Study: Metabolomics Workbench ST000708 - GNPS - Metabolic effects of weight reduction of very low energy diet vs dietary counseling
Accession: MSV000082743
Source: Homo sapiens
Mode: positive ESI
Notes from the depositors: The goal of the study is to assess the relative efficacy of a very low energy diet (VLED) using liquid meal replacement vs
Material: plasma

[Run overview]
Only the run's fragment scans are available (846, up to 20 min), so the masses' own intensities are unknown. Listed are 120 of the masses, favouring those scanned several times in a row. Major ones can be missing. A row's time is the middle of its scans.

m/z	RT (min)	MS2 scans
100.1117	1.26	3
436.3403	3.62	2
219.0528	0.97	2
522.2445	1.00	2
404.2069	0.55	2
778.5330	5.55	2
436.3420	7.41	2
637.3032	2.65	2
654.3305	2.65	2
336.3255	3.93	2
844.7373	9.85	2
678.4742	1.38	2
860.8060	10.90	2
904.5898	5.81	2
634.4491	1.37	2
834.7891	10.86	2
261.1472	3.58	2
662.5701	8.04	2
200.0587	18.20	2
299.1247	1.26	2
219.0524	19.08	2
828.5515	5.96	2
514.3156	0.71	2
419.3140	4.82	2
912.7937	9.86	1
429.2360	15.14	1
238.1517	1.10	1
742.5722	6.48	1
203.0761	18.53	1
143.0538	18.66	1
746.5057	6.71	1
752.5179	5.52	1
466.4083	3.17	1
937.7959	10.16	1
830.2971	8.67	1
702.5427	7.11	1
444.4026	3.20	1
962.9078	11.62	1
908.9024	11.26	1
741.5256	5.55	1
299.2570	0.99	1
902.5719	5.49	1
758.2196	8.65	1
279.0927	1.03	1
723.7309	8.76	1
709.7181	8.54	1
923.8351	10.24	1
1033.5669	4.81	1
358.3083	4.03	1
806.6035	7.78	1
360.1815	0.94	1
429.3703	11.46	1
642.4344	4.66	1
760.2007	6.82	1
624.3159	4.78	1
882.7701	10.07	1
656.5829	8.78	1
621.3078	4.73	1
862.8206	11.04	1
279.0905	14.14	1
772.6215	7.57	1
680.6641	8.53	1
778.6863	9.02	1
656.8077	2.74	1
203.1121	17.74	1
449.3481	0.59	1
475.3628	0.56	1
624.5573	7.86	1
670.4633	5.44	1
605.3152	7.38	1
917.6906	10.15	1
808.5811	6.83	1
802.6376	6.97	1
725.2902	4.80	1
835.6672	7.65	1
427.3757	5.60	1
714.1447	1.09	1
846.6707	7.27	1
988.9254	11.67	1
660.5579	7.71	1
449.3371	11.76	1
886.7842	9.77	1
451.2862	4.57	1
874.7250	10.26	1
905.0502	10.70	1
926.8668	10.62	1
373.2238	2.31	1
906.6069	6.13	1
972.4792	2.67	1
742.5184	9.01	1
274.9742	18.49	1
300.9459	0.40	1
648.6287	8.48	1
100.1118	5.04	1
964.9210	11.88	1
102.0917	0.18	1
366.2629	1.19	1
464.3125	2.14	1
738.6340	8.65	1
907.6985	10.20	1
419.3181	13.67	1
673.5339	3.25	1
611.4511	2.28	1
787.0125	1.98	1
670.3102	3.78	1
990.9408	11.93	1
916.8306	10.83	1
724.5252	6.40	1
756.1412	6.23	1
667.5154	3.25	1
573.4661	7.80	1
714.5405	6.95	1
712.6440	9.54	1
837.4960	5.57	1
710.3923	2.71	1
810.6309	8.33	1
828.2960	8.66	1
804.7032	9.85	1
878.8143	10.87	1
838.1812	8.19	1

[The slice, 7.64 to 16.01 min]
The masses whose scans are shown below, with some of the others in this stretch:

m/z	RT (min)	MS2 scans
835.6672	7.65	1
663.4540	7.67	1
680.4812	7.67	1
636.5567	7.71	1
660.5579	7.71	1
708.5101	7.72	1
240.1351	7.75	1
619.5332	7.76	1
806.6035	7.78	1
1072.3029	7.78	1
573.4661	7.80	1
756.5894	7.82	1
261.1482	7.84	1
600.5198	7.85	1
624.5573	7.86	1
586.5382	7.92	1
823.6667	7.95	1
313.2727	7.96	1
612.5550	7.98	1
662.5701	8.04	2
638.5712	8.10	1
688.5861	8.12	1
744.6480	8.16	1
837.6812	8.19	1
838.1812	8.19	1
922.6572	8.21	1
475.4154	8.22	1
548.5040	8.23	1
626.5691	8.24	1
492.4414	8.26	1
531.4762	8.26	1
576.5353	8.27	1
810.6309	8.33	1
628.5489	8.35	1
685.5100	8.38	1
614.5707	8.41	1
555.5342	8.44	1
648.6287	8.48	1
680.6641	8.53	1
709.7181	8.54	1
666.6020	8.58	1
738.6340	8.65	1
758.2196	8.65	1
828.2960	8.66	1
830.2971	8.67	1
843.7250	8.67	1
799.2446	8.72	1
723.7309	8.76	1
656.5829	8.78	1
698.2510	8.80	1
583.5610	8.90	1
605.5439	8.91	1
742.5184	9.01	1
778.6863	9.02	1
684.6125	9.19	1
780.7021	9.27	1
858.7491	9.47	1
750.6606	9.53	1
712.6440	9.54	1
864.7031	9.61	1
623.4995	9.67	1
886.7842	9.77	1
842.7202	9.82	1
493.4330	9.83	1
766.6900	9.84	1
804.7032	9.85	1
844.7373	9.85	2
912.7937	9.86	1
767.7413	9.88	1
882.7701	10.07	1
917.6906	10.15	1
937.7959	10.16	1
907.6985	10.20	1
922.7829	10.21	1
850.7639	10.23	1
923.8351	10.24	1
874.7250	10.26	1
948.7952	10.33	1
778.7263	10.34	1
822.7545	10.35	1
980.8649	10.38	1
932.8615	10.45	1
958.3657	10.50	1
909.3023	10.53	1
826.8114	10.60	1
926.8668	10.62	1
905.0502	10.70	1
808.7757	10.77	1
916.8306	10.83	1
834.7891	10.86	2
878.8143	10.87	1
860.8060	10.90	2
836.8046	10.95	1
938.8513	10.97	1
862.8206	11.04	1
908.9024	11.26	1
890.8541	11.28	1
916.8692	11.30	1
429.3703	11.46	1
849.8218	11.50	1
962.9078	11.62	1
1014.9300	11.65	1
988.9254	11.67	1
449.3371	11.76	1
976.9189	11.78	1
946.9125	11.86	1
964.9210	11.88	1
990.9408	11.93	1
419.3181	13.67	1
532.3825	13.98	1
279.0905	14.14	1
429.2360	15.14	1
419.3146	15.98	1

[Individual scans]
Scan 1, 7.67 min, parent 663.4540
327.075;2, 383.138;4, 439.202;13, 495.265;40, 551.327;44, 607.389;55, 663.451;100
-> Assigned product ions: 607.389 C38H56O4P+, 551.327 C34H48O4P+, 495.265 C30H40O4P+, 439.202 C26H32O4P+. Neutral formula C42H63O4P ([M+H]+); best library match Tris(2,4-di-tert-butylphenyl)phosphate, SMILES O(c1ccc(C(C)(C)C)cc1C(C)(C)C)P(=O)(Oc1ccc(C(C)(C)C)cc1C(C)(C)C)Oc1ccc(C(C)(C)C)cc1C(C)(C)C.

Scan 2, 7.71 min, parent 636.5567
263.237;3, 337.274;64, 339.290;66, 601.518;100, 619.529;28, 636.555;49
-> Assigned ions: 619.529 C39H71O5+, 601.518 C39H69O4+, 339.290 C21H39O3+, 337.274 C21H37O3+. Level 3: DG 18:1_18:2 | C39H70O5 | [M+NH4]+. Double-bond positions are not determined.

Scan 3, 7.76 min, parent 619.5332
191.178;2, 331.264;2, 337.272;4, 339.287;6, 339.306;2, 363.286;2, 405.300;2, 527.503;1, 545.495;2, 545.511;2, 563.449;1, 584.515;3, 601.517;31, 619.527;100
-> Comes out with scan 2, and together they fit one molecule, C39H70O5, as [M+NH4]+ there and [M+H]+ here. So this ion is probably C39H71O5+.

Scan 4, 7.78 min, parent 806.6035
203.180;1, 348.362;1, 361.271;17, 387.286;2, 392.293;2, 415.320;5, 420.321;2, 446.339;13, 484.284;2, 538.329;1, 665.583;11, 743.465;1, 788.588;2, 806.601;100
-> Fragments: 446.339 C24H49NO4P+, 415.320 C27H43O3+, 387.286 C25H39O3+, 361.271 C23H37O3+. Likely formula C47H84NO7P ([M+H]+, ion C47H85NO7P+). (p = 0.98) Likely class: Glycerophospholipids.

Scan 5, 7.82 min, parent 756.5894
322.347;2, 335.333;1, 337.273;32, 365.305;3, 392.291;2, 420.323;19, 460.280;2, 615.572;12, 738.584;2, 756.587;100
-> Fragments: 615.572 C41H75O3+, 420.323 C22H47NO4P+, 337.273 C21H37O3+. Likely formula C43H82NO7P ([M+H]+, ion C43H83NO7P+). (p = 0.99) Likely class: Glycerophospholipids.

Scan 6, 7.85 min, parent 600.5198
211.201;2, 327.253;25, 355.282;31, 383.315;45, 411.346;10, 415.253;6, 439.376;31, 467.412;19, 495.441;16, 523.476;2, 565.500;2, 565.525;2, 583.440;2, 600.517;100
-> Ion formula C35H70NO6+; adduct and structure open. (p = 1.00) Likely class: Glycerolipids.

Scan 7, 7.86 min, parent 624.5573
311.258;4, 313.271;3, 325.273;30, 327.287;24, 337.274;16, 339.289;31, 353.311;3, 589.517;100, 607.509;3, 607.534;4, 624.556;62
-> Assigned ions: 589.517 C38H69O4+, 339.289 C21H39O3+, 327.287 C20H39O3+, 325.273 C20H37O3+. DG 35:2, C38H70O5, [M+NH4]+; diacylglycerol by its class-specific fragments. Only the total of carbons and double bonds is known.

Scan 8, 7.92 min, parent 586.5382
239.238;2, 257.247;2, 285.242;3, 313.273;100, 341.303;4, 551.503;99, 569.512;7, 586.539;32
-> [M+NH4]+ of DG 16:0_16:0, C35H68O5 (rule-based lipid annotation).

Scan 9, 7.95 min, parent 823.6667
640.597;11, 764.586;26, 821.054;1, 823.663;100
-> Likely formula C46H93N2O6P ([M+Na]+, ion C46H93N2NaO6P+). (p = 0.99)

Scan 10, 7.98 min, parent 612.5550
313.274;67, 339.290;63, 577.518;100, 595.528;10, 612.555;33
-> diacylglycerol; DG 16:0_18:1; C37H70O5; [M+NH4]+.

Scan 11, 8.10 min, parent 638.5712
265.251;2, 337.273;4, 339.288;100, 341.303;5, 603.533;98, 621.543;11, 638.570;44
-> diacylglycerol; DG 18:1_18:1; C39H72O5; [M+NH4]+.

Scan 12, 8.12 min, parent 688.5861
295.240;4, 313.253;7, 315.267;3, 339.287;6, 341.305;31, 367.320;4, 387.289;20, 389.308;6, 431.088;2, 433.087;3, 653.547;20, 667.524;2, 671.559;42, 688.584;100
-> Peaks explained: 671.559 C43H75O5+, 387.289 C25H39O3+, 341.305 C21H41O3+. Level 3: DG 18:0_22:5 | C43H74O5 | [M+NH4]+.

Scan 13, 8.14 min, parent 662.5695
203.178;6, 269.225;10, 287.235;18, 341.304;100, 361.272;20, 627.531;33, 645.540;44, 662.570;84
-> Fragments: 645.540 C41H73O5+, 627.531 C41H71O4+, 361.272 C23H37O3+, 341.304 C21H41O3+. Level 3: DG 18:0_20:4 | C41H72O5 | [M+NH4]+. Double-bond positions are not determined.

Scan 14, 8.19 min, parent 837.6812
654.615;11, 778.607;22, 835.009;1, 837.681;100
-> [M+Na]+ of SM 42:1;O2, C47H95N2O6P. (p = 0.94)

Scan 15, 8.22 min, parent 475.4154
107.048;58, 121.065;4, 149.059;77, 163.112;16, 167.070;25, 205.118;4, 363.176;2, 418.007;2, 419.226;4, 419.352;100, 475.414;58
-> Neutral losses: C4H8 to 419.352. Assigned ions: 419.352 C27H47O3+, 149.059 C9H9O2+. [M+H]+ of C31H54O3; a weak lead is octadecyl 3-(3-tert-butyl-4-hydroxyphenyl)propanoate, CCCCCCCCCCCCCCCCCCOC(=O)CCc1ccc(O)c(C(C)(C)C)c1 or something close to it. (p = 0.58) Likely class: Fatty Acyls.

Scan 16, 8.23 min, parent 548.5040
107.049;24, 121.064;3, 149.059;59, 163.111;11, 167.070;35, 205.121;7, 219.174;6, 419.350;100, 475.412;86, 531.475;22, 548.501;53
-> Peaks explained: 531.475 C35H63O3+, 475.412 C31H55O3+, 419.350 C27H47O3+, 167.070 C9H11O3+, 149.059 C9H9O2+, 107.049 C7H7O+. Ion formula C35H66NO3+; adduct and structure open. (p = 1.00) Likely class: Fatty Acyls.

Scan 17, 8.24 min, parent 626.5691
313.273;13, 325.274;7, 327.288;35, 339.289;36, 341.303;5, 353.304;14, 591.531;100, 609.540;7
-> Fragments: 591.531 C38H71O4+, 353.304 C22H41O3+, 339.289 C21H39O3+, 327.288 C20H39O3+, 325.274 C20H37O3+, 313.273 C19H37O3+. Fragments are those of a diacylglycerol. Mass fits DG 35:1, C38H72O5, as [M+NH4]+. Sum composition; the individual chains are not resolved.

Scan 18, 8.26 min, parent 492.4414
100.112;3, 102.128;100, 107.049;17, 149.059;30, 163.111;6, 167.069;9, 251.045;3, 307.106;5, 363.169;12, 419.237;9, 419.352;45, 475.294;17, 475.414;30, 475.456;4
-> Comes out with scan 15, and together they fit one molecule, C31H54O3, as [M+H]+ there and [M+NH4]+ here. The ion is then C31H58NO3+.

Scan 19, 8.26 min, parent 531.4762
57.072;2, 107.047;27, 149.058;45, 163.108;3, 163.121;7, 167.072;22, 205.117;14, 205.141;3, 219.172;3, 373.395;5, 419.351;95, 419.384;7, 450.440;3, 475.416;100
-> Ion formula C35H63O3+; adduct and structure open. This ion alone may not settle the call. (p = 0.95)

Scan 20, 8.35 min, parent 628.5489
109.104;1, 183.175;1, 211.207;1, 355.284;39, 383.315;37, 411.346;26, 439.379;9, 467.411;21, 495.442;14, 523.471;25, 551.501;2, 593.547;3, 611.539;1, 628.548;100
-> Fragments: 551.501 C35H67O4+, 523.471 C33H63O4+, 439.379 C27H51O4+, 411.346 C25H47O4+, 383.315 C23H43O4+, 355.284 C21H39O4+. Ion formula C37H74NO6+; adduct and structure open. (p = 1.00) Likely class: Glycerolipids.

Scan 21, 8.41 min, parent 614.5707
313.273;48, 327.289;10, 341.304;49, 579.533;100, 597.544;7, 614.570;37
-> Fragment formulas: 579.533 C37H71O4+, 341.304 C21H41O3+, 313.273 C19H37O3+. diacylglycerol; DG 16:0_18:0; C37H72O5; [M+NH4]+.

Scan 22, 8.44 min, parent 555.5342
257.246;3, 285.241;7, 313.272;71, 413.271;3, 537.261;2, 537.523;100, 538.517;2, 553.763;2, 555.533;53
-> Fragments: 537.523 C35H69O3+, 313.272 C19H37O3+, 285.241 C17H33O3+. Ion formula C35H71O4+; adduct and structure open. (p = 1.00) Likely class: Glycerolipids.

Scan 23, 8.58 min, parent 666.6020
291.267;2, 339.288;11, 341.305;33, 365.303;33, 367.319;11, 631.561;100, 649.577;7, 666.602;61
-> Assigned ions: 631.561 C41H75O4+, 367.319 C23H43O3+, 365.303 C23H41O3+, 341.305 C21H41O3+. DG 38:2, C41H76O5, [M+NH4]+; diacylglycerol by its class-specific fragments. Sum composition; the individual chains are not resolved.

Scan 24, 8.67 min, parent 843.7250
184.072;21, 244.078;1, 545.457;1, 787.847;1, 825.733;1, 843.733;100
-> Probably SM 44:1;O2, C49H99N2O6P, as [M+H]+. A better scan would help confirm this. (p = 0.80)

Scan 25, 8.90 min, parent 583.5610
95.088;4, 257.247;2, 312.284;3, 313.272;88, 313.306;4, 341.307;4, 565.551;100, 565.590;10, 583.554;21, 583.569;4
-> Assigned product ions: 565.551 C37H73O3+, 313.272 C19H37O3+. Ion formula C37H75O4+; adduct and structure open. (p = 1.00) Likely class: Glycerolipids.

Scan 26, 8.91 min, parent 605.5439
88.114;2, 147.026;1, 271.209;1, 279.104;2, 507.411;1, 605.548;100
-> Ion formula C37H74NaO4+; adduct and structure open. This ion alone may not settle the call.

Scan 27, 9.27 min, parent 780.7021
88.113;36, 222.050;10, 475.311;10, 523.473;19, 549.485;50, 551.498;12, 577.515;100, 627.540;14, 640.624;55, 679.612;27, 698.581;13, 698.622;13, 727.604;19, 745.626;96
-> Assigned product ions: 640.624 C40H82NO4+, 577.515 C37H69O4+, 551.498 C35H67O4+, 549.485 C35H65O4+, 523.473 C33H63O4+. Ion formula C48H94NO6+; adduct and structure open. (p = 0.94) Likely class: Glycerolipids.

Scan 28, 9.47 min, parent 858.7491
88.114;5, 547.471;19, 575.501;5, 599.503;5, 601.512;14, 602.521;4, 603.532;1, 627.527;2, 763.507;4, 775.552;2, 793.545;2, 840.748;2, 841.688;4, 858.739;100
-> Peaks explained: 599.503 C39H67O4+, 575.501 C37H67O4+, 547.471 C35H63O4+. Precursor ion composition C54H100NO6+; no structure assigned.

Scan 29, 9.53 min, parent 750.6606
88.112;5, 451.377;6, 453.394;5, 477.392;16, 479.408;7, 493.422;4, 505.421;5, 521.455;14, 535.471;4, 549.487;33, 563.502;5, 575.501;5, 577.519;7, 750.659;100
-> Assigned product ions: 577.519 C37H69O4+, 549.487 C35H65O4+, 521.455 C33H61O4+, 479.408 C30H55O4+, 477.392 C30H53O4+, 451.377 C28H51O4+. Ion formula C46H88NO6+; adduct and structure open. (p = 0.97) Likely class: Glycerolipids.

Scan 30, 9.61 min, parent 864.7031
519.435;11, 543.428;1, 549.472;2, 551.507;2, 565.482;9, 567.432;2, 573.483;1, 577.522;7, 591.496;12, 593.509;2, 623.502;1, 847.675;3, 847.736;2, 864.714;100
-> Fragment formulas: 847.675 C55H91O6+, 623.502 C41H67O4+, 593.509 C37H69O5+, 591.496 C37H67O5+, 573.483 C37H65O4+, 565.482 C35H65O5+. Ion formula C55H94NO6+; adduct and structure open. (p = 0.98) Likely class: Glycerolipids.

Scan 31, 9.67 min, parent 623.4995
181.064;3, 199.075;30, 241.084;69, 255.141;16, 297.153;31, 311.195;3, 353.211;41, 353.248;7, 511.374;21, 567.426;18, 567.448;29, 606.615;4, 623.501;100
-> Ion formula C41H67O4+; adduct and structure open. (p = 0.93)

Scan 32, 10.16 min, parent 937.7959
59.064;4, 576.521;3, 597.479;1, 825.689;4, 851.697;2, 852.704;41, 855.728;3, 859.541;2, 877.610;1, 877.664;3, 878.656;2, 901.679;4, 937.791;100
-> Ion formula C59H105N2O6+; adduct and structure open. This ion alone may not settle the call. (p = 0.97)

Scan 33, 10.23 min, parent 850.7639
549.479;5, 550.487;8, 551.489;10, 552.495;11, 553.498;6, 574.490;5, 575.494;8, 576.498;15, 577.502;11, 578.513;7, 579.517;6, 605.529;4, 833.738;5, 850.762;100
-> Peaks explained: 578.513 C36H68NO4+, 576.498 C36H66NO4+, 552.495 C34H66NO4+. Precursor ion composition C56H100NO4+; no structure assigned.

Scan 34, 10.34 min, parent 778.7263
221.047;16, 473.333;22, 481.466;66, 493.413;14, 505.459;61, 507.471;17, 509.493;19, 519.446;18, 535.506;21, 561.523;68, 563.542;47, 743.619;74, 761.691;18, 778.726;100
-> Fragments: 561.523 C37H69O3+, 535.506 C35H67O3+, 505.459 C33H61O3+. Ion formula C49H96NO5+; adduct and structure open.

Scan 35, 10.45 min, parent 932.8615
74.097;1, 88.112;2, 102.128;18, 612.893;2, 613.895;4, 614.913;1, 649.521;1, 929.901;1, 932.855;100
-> Best ion formula, uncertain: C59H114NO6+. A better scan would help confirm this. (p = 0.79)

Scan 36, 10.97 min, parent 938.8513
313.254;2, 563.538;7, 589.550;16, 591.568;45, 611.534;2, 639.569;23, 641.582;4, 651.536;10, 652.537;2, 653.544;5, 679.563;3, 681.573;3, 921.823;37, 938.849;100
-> Fragments: 921.823 C61H109O5+, 639.569 C43H75O3+, 591.568 C39H75O3+. Likely formula C61H108O5 ([M+NH4]+, ion C61H112NO5+). (p = 0.99) Likely class: Glycerolipids.

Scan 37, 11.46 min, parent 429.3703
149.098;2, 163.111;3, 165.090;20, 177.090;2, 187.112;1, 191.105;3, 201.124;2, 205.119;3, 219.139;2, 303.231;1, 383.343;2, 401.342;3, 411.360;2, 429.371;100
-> Fragments: 401.342 C27H45O2+, 191.105 C12H15O2+, 165.090 C10H13O2+, 163.111 C11H15O+. Ion formula C29H49O2+; adduct and structure open. (p = 0.99). Likely class: Prenol lipids.
Possible structures (probability): Cc1c(C)c2c(c(C)c1O)C=CC(C)(CCCC(C)CCCC(C)CCCC(C)C)O2 as [M+H]+ 0.12; Tocopherylquinone, CC1=C(C)C(=O)C(CCC(C)(O)CCCC(C)CCCC(C)CCCC(C)C)=C(C)C1=O as [M+H-H2O]+ 0.09; Cc1c(C)c2c(c(C)c1O)CCC(C)(CCCC(C)CCCC(C)CCCC(C)(C)O)O2 as [M+H-H2O]+ 0.04; 13-hydroxy-alpha-tocopherol, Cc1c(C)c2c(c(C)c1O)CCC(C)(CCCC(C)CCCC(C)CCCC(C)CO)O2 as [M+H-H2O]+ 0.03; something else 0.72

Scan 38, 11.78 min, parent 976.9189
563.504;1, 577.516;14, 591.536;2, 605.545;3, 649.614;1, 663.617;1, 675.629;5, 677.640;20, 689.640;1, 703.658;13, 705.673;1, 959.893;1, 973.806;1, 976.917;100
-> Likely formula C62H118O6 ([M+NH4]+, ion C62H122NO6+). (p = 1.00) Likely class: Glycerolipids.

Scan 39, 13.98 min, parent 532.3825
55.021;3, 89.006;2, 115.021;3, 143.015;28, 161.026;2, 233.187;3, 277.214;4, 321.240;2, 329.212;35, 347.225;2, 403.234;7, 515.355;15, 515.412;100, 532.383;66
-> Neutral losses: NH3 to 515.355. Assigned ions: 515.355 C28H51O8+, 403.234 C20H35O8+, 277.214 C18H29O2+. Best ion formula, uncertain: C28H54NO8+. Much of the strong signal is not assigned to this ion.

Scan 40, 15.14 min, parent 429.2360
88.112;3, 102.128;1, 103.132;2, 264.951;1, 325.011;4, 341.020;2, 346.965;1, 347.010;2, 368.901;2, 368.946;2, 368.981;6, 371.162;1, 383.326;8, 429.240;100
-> Fragments with one fitting formula: 102.128 C6H16N+, 88.112 C5H14N+. Formula: undetermined. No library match.

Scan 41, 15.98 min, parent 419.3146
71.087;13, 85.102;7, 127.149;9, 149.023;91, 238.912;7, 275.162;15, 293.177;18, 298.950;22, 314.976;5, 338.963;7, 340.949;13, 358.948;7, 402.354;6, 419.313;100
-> Fragment formulas: 275.162 C17H23O3+, 149.023 C8H5O3+, 127.149 C9H19+. Likely formula C26H42O4 ([M+H]+, ion C26H43O4+). (p = 0.90). Likely class: Benzene and substituted derivatives.
Possible structures for C26H42O4 [M+H]+ (probability): Diisononyl phthalate, CC(C)CCCCCCOC(=O)c1ccccc1C(=O)OCCCCCCC(C)C 0.28; bis(4,6-dimethylheptyl) benzene-1,2-dicarboxylate, CC(C)CC(C)CCCOC(=O)c1ccccc1C(=O)OCCCC(C)CC(C)C 0.06; Dinonyl phthalate, CCCCCCCCCOC(=O)c1ccccc1C(=O)OCCCCCCCCC 0.06; bis(4,5-dimethylheptyl) benzene-1,2-dicarboxylate, CCC(C)C(C)CCCOC(=O)c1ccccc1C(=O)OCCCC(C)C(C)CC 0.05; Octyl decyl phthalate, CCCCCCCCCCOC(=O)c1ccccc1C(=O)OCCCCCCCC 0.04; something else 0.51

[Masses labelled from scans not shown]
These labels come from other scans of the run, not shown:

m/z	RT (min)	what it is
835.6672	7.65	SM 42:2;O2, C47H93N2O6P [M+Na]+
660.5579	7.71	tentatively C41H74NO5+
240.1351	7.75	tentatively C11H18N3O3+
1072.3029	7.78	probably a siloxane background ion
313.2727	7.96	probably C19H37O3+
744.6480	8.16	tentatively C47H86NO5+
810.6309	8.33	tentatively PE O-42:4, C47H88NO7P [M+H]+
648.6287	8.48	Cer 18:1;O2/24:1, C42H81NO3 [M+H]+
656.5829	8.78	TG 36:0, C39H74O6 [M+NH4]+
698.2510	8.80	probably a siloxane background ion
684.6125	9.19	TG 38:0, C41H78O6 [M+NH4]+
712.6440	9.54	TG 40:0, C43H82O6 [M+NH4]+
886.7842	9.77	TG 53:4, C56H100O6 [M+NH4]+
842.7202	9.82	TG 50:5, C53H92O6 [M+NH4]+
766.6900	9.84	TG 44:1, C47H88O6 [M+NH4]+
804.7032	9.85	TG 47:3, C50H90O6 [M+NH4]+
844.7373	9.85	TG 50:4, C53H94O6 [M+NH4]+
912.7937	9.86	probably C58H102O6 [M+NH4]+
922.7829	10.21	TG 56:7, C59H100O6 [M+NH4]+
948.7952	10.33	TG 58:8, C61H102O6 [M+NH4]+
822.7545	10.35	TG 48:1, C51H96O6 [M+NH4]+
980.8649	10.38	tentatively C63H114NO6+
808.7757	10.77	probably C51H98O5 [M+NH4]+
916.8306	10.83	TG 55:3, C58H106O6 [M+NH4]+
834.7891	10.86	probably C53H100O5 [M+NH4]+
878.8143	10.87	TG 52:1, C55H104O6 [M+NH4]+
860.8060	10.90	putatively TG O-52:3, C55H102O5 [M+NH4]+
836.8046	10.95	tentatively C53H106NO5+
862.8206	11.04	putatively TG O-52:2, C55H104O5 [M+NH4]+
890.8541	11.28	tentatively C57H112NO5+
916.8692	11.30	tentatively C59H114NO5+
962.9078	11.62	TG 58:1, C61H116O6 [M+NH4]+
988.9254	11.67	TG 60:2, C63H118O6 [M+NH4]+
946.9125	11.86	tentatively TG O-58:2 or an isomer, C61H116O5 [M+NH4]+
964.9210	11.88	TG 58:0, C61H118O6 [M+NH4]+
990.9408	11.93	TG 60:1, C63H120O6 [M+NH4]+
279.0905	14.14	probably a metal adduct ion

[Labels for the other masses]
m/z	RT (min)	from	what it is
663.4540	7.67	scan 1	putatively Tris(2,4-di-tert-butylphenyl)phosphate, C42H63O4P [M+H]+, usually a lab contaminant
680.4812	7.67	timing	probably [M+NH4]+ of the molecule that gives 663.4540 (putatively Tris(2,4-di-tert-butylphenyl)phosphate), usually a lab contaminant
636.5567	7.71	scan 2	DG 18:1_18:2, C39H70O5 [M+NH4]+
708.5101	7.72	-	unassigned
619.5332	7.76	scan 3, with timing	probably [M+H]+ of the molecule that gives 636.5567 (DG 18:1_18:2)
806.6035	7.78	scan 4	probably C47H84NO7P [M+H]+
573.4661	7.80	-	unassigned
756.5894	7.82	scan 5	probably C43H82NO7P [M+H]+
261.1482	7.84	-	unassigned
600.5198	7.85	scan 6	C35H70NO6+
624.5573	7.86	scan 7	DG 35:2, C38H70O5 [M+NH4]+
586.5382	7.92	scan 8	DG 16:0_16:0, C35H68O5 [M+NH4]+
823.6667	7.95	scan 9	probably C46H93N2O6P [M+Na]+
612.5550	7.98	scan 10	DG 16:0_18:1, C37H70O5 [M+NH4]+
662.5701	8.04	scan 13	DG 18:0_20:4, C41H72O5 [M+NH4]+
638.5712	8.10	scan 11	DG 18:1_18:1, C39H72O5 [M+NH4]+
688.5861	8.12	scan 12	DG 18:0_22:5, C43H74O5 [M+NH4]+
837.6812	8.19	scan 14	SM 42:1;O2, C47H95N2O6P [M+Na]+
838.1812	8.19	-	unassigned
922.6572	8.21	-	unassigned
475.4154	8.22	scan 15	tentatively octadecyl 3-(3-tert-butyl-4-hydroxyphenyl)propanoate or an isomer, C31H54O3 [M+H]+, usually a lab contaminant
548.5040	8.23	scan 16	C35H66NO3+
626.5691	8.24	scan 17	DG 35:1, C38H72O5 [M+NH4]+
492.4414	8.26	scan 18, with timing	probably [M+NH4]+ of the molecule that gives 475.4154 (C31H54O3), usually a lab contaminant
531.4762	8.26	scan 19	probably C35H63O3+
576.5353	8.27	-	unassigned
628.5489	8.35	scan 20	C37H74NO6+
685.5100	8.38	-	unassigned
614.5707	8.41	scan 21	DG 16:0_18:0, C37H72O5 [M+NH4]+
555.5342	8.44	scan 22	C35H71O4+
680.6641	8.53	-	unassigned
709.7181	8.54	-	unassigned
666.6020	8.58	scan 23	DG 38:2, C41H76O5 [M+NH4]+
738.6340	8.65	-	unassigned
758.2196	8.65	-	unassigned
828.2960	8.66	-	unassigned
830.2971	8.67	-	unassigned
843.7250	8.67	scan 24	likely SM 44:1;O2, C49H99N2O6P [M+H]+
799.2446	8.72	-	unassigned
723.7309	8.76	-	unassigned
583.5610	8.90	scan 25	C37H75O4+
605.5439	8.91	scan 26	probably C37H74NaO4+
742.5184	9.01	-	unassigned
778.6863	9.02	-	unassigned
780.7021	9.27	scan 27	C48H94NO6+
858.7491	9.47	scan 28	C54H100NO6+
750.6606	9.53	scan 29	C46H88NO6+
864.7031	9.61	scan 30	C55H94NO6+
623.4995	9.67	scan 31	C41H67O4+
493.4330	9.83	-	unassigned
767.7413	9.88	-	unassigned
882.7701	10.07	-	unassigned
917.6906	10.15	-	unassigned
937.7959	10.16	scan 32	probably C59H105N2O6+
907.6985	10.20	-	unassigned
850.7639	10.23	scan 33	C56H100NO4+
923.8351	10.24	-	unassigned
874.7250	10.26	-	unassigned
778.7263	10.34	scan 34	probably C49H96NO5+
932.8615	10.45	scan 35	tentatively C59H114NO6+
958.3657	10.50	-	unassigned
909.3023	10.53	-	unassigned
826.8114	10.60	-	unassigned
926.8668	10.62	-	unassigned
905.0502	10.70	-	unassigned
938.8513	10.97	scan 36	probably C61H108O5 [M+NH4]+
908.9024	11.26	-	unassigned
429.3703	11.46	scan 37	C29H49O2+
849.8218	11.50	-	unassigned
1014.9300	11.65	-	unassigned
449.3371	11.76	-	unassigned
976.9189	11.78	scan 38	probably C62H118O6 [M+NH4]+
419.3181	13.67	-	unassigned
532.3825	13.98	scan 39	tentatively C28H54NO8+ (the spectrum may be mixed)
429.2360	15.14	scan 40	unassigned
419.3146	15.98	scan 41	probably C26H42O4 [M+H]+

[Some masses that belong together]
- At 7.67 min, 2 masses probably come from one molecule, putatively Tris(2,4-di-tert-butylphenyl)phosphate (C42H63O4P), usually a lab contaminant: 663.4540 [M+H]+ and 680.4812 [M+NH4]+.
- At 7.71 min, 2 masses probably come from one molecule, DG 18:1_18:2 (C39H70O5): 636.5567 [M+NH4]+ and 619.5332 [M+H]+.
- At 8.22 min, 2 masses probably come from one molecule, tentatively octadecyl 3-(3-tert-butyl-4-hydroxyphenyl)propanoate or an isomer (C31H54O3), usually a lab contaminant: 475.4154 [M+H]+ and 492.4414 [M+NH4]+.